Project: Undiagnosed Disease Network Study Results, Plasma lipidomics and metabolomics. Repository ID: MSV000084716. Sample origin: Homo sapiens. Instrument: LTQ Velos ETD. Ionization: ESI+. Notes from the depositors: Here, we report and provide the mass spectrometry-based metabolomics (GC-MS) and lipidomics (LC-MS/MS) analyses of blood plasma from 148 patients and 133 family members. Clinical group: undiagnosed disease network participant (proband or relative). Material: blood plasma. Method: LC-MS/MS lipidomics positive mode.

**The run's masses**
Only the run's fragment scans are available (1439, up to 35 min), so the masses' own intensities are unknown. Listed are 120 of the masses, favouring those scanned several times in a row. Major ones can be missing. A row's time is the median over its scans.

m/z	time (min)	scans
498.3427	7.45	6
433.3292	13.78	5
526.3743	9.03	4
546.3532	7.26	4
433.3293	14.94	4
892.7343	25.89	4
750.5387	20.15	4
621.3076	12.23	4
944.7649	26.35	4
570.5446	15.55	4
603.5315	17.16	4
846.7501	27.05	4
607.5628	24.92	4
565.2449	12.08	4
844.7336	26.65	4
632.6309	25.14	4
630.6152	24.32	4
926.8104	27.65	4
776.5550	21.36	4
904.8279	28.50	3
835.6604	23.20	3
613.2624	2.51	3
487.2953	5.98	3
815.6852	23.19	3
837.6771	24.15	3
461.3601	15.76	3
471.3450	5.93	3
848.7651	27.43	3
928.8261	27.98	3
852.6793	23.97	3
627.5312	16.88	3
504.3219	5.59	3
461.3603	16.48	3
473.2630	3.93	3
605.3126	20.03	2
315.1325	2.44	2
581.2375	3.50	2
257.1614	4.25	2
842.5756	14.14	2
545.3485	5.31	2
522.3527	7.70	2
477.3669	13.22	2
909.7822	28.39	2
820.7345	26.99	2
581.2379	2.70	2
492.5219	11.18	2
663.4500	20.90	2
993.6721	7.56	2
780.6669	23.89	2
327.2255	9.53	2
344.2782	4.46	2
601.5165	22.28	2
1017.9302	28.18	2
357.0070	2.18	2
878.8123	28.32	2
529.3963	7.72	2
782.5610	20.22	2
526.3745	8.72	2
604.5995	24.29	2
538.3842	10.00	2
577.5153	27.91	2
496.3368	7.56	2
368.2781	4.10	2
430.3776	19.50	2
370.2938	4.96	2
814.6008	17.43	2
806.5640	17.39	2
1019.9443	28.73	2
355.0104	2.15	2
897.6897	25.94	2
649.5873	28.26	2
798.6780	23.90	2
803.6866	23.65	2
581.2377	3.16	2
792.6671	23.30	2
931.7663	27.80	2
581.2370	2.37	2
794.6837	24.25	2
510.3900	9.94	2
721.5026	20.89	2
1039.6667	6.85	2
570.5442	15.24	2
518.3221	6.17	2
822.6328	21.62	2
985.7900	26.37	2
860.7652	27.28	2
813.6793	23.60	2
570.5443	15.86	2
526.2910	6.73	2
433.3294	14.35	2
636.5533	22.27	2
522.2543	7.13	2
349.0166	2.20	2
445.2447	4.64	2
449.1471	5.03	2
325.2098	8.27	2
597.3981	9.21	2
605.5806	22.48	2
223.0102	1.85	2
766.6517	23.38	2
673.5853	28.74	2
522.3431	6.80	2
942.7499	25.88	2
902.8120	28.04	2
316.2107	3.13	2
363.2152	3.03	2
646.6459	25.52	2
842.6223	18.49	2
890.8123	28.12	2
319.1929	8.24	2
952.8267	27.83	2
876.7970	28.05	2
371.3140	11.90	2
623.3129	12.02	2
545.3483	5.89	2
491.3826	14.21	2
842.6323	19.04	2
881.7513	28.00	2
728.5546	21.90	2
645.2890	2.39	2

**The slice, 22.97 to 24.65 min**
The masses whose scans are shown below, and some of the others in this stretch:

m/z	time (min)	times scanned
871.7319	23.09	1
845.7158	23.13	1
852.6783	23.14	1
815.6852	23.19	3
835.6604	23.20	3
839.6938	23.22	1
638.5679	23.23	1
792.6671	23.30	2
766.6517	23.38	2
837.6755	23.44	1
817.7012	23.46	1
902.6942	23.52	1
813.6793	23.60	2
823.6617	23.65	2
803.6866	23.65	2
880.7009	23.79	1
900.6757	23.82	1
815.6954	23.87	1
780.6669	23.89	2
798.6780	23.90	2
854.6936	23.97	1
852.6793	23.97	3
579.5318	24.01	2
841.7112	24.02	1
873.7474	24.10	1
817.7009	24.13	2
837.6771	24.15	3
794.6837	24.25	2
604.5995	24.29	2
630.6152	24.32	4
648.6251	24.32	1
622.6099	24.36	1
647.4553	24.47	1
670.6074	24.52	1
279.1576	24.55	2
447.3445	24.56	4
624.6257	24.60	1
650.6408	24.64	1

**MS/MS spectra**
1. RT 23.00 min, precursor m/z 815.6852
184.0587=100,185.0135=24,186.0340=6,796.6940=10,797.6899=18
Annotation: Best ion formula, uncertain: C47H94N2O6P+. What was isolated is the M+2 isotope of that ion.

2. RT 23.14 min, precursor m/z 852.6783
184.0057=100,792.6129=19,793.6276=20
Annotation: Best ion formula, uncertain: C50H95NO7P+. A better scan would help confirm this.

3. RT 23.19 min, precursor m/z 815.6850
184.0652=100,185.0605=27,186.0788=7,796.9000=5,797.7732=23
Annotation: A weak lead: SM 42:2;O2, C47H93N2O6P, [M+H]+. What was isolated is the M+2 isotope of that ion.

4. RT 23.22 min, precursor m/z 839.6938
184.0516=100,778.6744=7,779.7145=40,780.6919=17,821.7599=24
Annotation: Probably SM 44:3;O2, C49H95N2O6P, as [M+H]+. A better scan would help confirm this.

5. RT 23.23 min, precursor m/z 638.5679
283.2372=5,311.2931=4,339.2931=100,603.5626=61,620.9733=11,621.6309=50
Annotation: Best ion formula, uncertain: C39H76NO5+.

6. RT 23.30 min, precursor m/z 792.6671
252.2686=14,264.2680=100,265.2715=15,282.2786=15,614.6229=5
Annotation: Probably HexCer 42:2;O2, C48H91NO8, as [M+H-H2O]+.
Peak assignments: 252.2686 = C17H34N+; 264.2680 = C18H34N+; 282.2786 = C18H36NO+; 614.6229 = C42H80NO+

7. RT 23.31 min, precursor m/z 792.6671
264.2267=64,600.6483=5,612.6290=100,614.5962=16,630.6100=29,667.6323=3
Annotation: Probably HexCer 42:2;O2, C48H91NO8, as [M+H-H2O]+. A better scan would help confirm this.
Peak assignments: 612.6290 = C39H82NO3+; 614.5962 = C42H78O2+•; 630.6100 = C46H78+•

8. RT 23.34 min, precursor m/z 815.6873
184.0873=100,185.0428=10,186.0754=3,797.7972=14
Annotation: A weak lead: SM 42:2;O2, C47H93N2O6P, [M+H]+. What was isolated is the M+2 isotope of that ion.

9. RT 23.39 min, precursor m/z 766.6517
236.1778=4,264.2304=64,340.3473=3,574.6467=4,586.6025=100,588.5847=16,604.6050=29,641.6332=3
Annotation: Ion C46H88NO7+, likely [M+H-H2O]+ of C46H89NO8; structure open. A better scan would help confirm this.
Peak assignments: 264.2304 = C17H30NO+

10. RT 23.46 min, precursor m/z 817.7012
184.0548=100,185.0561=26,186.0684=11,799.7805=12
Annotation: Best ion formula, uncertain: C47H96N2O6P+. What was isolated is the M+2 isotope of that ion.

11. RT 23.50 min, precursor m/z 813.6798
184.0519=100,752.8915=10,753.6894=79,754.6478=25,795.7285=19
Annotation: Probably SM 42:2;O2, C47H93N2O6P, as [M+H]+. A better scan would help confirm this.
Peak assignments: 754.6478 = C45H89NO5P+ (loss of C2H5NO)

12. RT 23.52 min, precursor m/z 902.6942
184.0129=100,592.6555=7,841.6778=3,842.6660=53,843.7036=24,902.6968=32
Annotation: Best ion formula, uncertain: C54H97NO7P+. A better scan would help confirm this.

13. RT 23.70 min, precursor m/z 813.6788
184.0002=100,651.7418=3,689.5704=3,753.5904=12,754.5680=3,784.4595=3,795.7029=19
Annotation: Ion C47H94N2O6P+, likely [M+H]+ of C47H93N2O6P; structure open. A better scan would help confirm this.
Peak assignments: 184.0002 = C3H7NO6P+

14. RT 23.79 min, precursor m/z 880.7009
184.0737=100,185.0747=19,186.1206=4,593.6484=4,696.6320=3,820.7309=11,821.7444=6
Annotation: A weak lead: PC O-44:5, C52H96NO7P, [M+H]+. What was isolated is the M+2 isotope of that ion.

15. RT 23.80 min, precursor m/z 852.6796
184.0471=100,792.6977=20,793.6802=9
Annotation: Best ion formula, uncertain: C50H95NO7P+. A better scan would help confirm this. Some main peaks are unassigned, so the spectrum may be mixed.

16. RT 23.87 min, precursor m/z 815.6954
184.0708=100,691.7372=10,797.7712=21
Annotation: The ion is C47H96N2O6P+.

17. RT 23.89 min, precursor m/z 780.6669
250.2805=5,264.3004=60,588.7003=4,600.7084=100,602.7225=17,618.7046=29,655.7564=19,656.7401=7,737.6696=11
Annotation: The ion is C47H90NO7+. A better scan would help confirm this. Some main peaks are unassigned, so the spectrum may be mixed.

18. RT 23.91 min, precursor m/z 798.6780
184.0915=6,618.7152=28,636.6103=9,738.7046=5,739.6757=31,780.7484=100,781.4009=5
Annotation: The ion is C47H92NO8+. A better scan would help confirm this. Some main peaks are unassigned, so the spectrum may be mixed.

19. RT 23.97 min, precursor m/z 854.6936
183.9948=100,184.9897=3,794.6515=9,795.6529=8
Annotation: Ion C50H97NO7P+, likely [M+H]+ of C50H96NO7P; structure open. A better scan would help confirm this.

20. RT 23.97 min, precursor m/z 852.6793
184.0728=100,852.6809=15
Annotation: Ion C50H95NO7P+, likely [M+H]+ of C50H94NO7P; structure open. Class: Glycerophospholipids.
Peak assignments: 184.0728 = C5H15NO4P+; 852.6809 = precursor

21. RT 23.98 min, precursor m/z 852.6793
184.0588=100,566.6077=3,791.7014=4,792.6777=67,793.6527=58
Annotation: Best ion formula, uncertain: C50H95NO7P+. A better scan would help confirm this.

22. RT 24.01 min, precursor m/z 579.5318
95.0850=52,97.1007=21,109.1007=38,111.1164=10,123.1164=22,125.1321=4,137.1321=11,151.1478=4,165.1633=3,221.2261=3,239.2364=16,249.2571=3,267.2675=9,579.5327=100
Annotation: Best ion formula, uncertain: C37H71O4+.
Peak assignments: 95.0850 = C7H11+; 97.1007 = C7H13+; 109.1007 = C8H13+; 111.1164 = C8H15+; 123.1164 = C9H15+; 125.1321 = C9H17+; 137.1321 = C10H17+; 151.1478 = C11H19+; 165.1633 = C12H21+; 221.2261 = C16H29+; 239.2364 = C16H31O+; 249.2571 = C18H33+; 267.2675 = C18H35O+; 579.5327 = precursor

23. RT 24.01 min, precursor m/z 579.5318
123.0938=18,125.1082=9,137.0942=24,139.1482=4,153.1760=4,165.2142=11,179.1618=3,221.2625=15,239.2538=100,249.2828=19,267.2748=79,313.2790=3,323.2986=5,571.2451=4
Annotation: The ion is C37H71O4+. A better scan would help confirm this.

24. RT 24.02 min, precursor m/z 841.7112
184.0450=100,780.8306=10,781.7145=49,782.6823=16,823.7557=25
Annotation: Best ion formula, uncertain: C49H98N2O6P+. A better scan would help confirm this.

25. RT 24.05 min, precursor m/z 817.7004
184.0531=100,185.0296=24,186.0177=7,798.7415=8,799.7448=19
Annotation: Best ion formula, uncertain: C47H96N2O6P+. What was isolated is the M+2 isotope of that ion.

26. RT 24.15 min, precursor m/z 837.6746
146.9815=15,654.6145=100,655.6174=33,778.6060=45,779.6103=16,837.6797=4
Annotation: Ion C47H95N2NaO6P+, likely [M+Na]+ of C47H95N2O6P; structure open. Class: Sphingolipids.
Peak assignments: 146.9815 = C2H5NaO4P+; 778.6060 = C44H86NNaO6P+ (loss of C3H9N); 837.6797 = precursor

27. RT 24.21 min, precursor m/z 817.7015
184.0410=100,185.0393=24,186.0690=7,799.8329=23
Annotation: Best ion formula, uncertain: C47H96N2O6P+. What was isolated is the M+2 isotope of that ion.

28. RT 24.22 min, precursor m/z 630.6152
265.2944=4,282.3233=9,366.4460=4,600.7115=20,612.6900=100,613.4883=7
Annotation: The ion is C42H80NO2+. A better scan would help confirm this. Some main peaks are unassigned, so the spectrum may be mixed.

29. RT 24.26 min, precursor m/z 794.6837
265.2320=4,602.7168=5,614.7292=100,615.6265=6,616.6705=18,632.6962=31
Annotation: The ion is C48H92NO7+. A better scan would help confirm this. Some main peaks are unassigned, so the spectrum may be mixed.

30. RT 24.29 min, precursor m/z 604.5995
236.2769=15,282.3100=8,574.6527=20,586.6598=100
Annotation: Best ion formula, uncertain: C40H78NO2+. A better scan would help confirm this. Some main peaks are unassigned, so the spectrum may be mixed.

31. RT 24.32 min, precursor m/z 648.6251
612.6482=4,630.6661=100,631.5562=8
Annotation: The ion is C42H82NO3+. A better scan would help confirm this. Some main peaks are unassigned, so the spectrum may be mixed.

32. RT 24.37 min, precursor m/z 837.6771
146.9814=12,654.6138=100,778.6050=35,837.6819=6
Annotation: Probably SM 42:1;O2, C47H95N2O6P, as [M+Na]+.
Peak assignments: 146.9814 = C2H5NaO4P+; 778.6050 = C44H86NNaO6P+ (loss of C3H9N); 837.6819 = precursor

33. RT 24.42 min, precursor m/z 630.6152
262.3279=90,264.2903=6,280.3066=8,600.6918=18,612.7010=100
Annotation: The ion is C42H80NO2+. A better scan would help confirm this. Some main peaks are unassigned, so the spectrum may be mixed.

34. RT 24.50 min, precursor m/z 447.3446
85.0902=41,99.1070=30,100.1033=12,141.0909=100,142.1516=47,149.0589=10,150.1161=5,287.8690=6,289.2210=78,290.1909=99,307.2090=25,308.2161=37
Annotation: Best ion formula, uncertain: C28H47O4+. Some main peaks are unassigned, so the spectrum may be mixed.

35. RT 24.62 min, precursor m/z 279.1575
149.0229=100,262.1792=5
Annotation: Ion C16H23O4+, likely [M+H]+ of C16H22O4; structure open. Class: Benzene and substituted derivatives.
Peak assignments: 149.0229 = C8H5O3+

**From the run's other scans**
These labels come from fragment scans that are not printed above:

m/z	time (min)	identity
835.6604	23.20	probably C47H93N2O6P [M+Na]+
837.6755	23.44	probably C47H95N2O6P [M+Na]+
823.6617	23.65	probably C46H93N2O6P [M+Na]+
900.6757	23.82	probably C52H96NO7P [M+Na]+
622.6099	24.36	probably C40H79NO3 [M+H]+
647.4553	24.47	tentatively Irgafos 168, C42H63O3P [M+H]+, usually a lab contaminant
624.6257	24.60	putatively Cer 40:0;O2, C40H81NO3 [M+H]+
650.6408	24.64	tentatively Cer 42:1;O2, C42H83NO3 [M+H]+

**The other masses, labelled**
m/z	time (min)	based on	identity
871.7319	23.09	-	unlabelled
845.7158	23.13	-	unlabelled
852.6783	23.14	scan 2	tentatively C50H95NO7P+
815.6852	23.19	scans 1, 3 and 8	perhaps an isotope peak of C47H94N2O6P+
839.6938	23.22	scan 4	likely SM 44:3;O2, C49H95N2O6P [M+H]+
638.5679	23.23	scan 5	tentatively C39H76NO5+
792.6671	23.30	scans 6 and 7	likely HexCer 42:2;O2, C48H91NO8 [M+H-H2O]+
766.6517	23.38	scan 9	probably C46H89NO8 [M+H-H2O]+
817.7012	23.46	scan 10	perhaps an isotope peak of C47H96N2O6P+
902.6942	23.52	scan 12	tentatively C54H97NO7P+
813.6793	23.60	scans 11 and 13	likely SM 42:2;O2, C47H93N2O6P [M+H]+
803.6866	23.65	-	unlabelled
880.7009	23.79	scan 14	perhaps an isotope peak of C52H97NO7P+
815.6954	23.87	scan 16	probably C47H96N2O6P+
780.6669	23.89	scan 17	probably C47H90NO7+ (the spectrum may be mixed)
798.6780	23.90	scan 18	probably C47H92NO8+ (the spectrum may be mixed)
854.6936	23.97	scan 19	probably C50H96NO7P [M+H]+
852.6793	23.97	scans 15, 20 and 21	probably C50H94NO7P [M+H]+
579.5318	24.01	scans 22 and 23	tentatively C37H71O4+
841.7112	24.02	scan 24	tentatively C49H98N2O6P+
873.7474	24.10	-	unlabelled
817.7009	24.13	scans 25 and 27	perhaps an isotope peak of C47H96N2O6P+
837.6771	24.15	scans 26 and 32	likely SM 42:1;O2, C47H95N2O6P [M+Na]+
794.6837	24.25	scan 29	probably C48H92NO7+ (the spectrum may be mixed)
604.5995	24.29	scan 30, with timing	probably [M+H-H2O]+ of the molecule that gives 622.6099 (C40H79NO3)
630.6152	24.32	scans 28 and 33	probably C42H80NO2+ (the spectrum may be mixed)
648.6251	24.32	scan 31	probably C42H82NO3+ (the spectrum may be mixed)
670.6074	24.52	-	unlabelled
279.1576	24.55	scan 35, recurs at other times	probably C16H22O4 [M+H]+ (perhaps background, or a peak's tail)
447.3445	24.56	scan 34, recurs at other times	tentatively C28H47O4+ (the spectrum may be mixed) (perhaps background, or a peak's tail)

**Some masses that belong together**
- At 24.36 min, 2 masses probably come from one molecule, C40H79NO3: 622.6099 [M+H]+ and 604.5995 [M+H-H2O]+.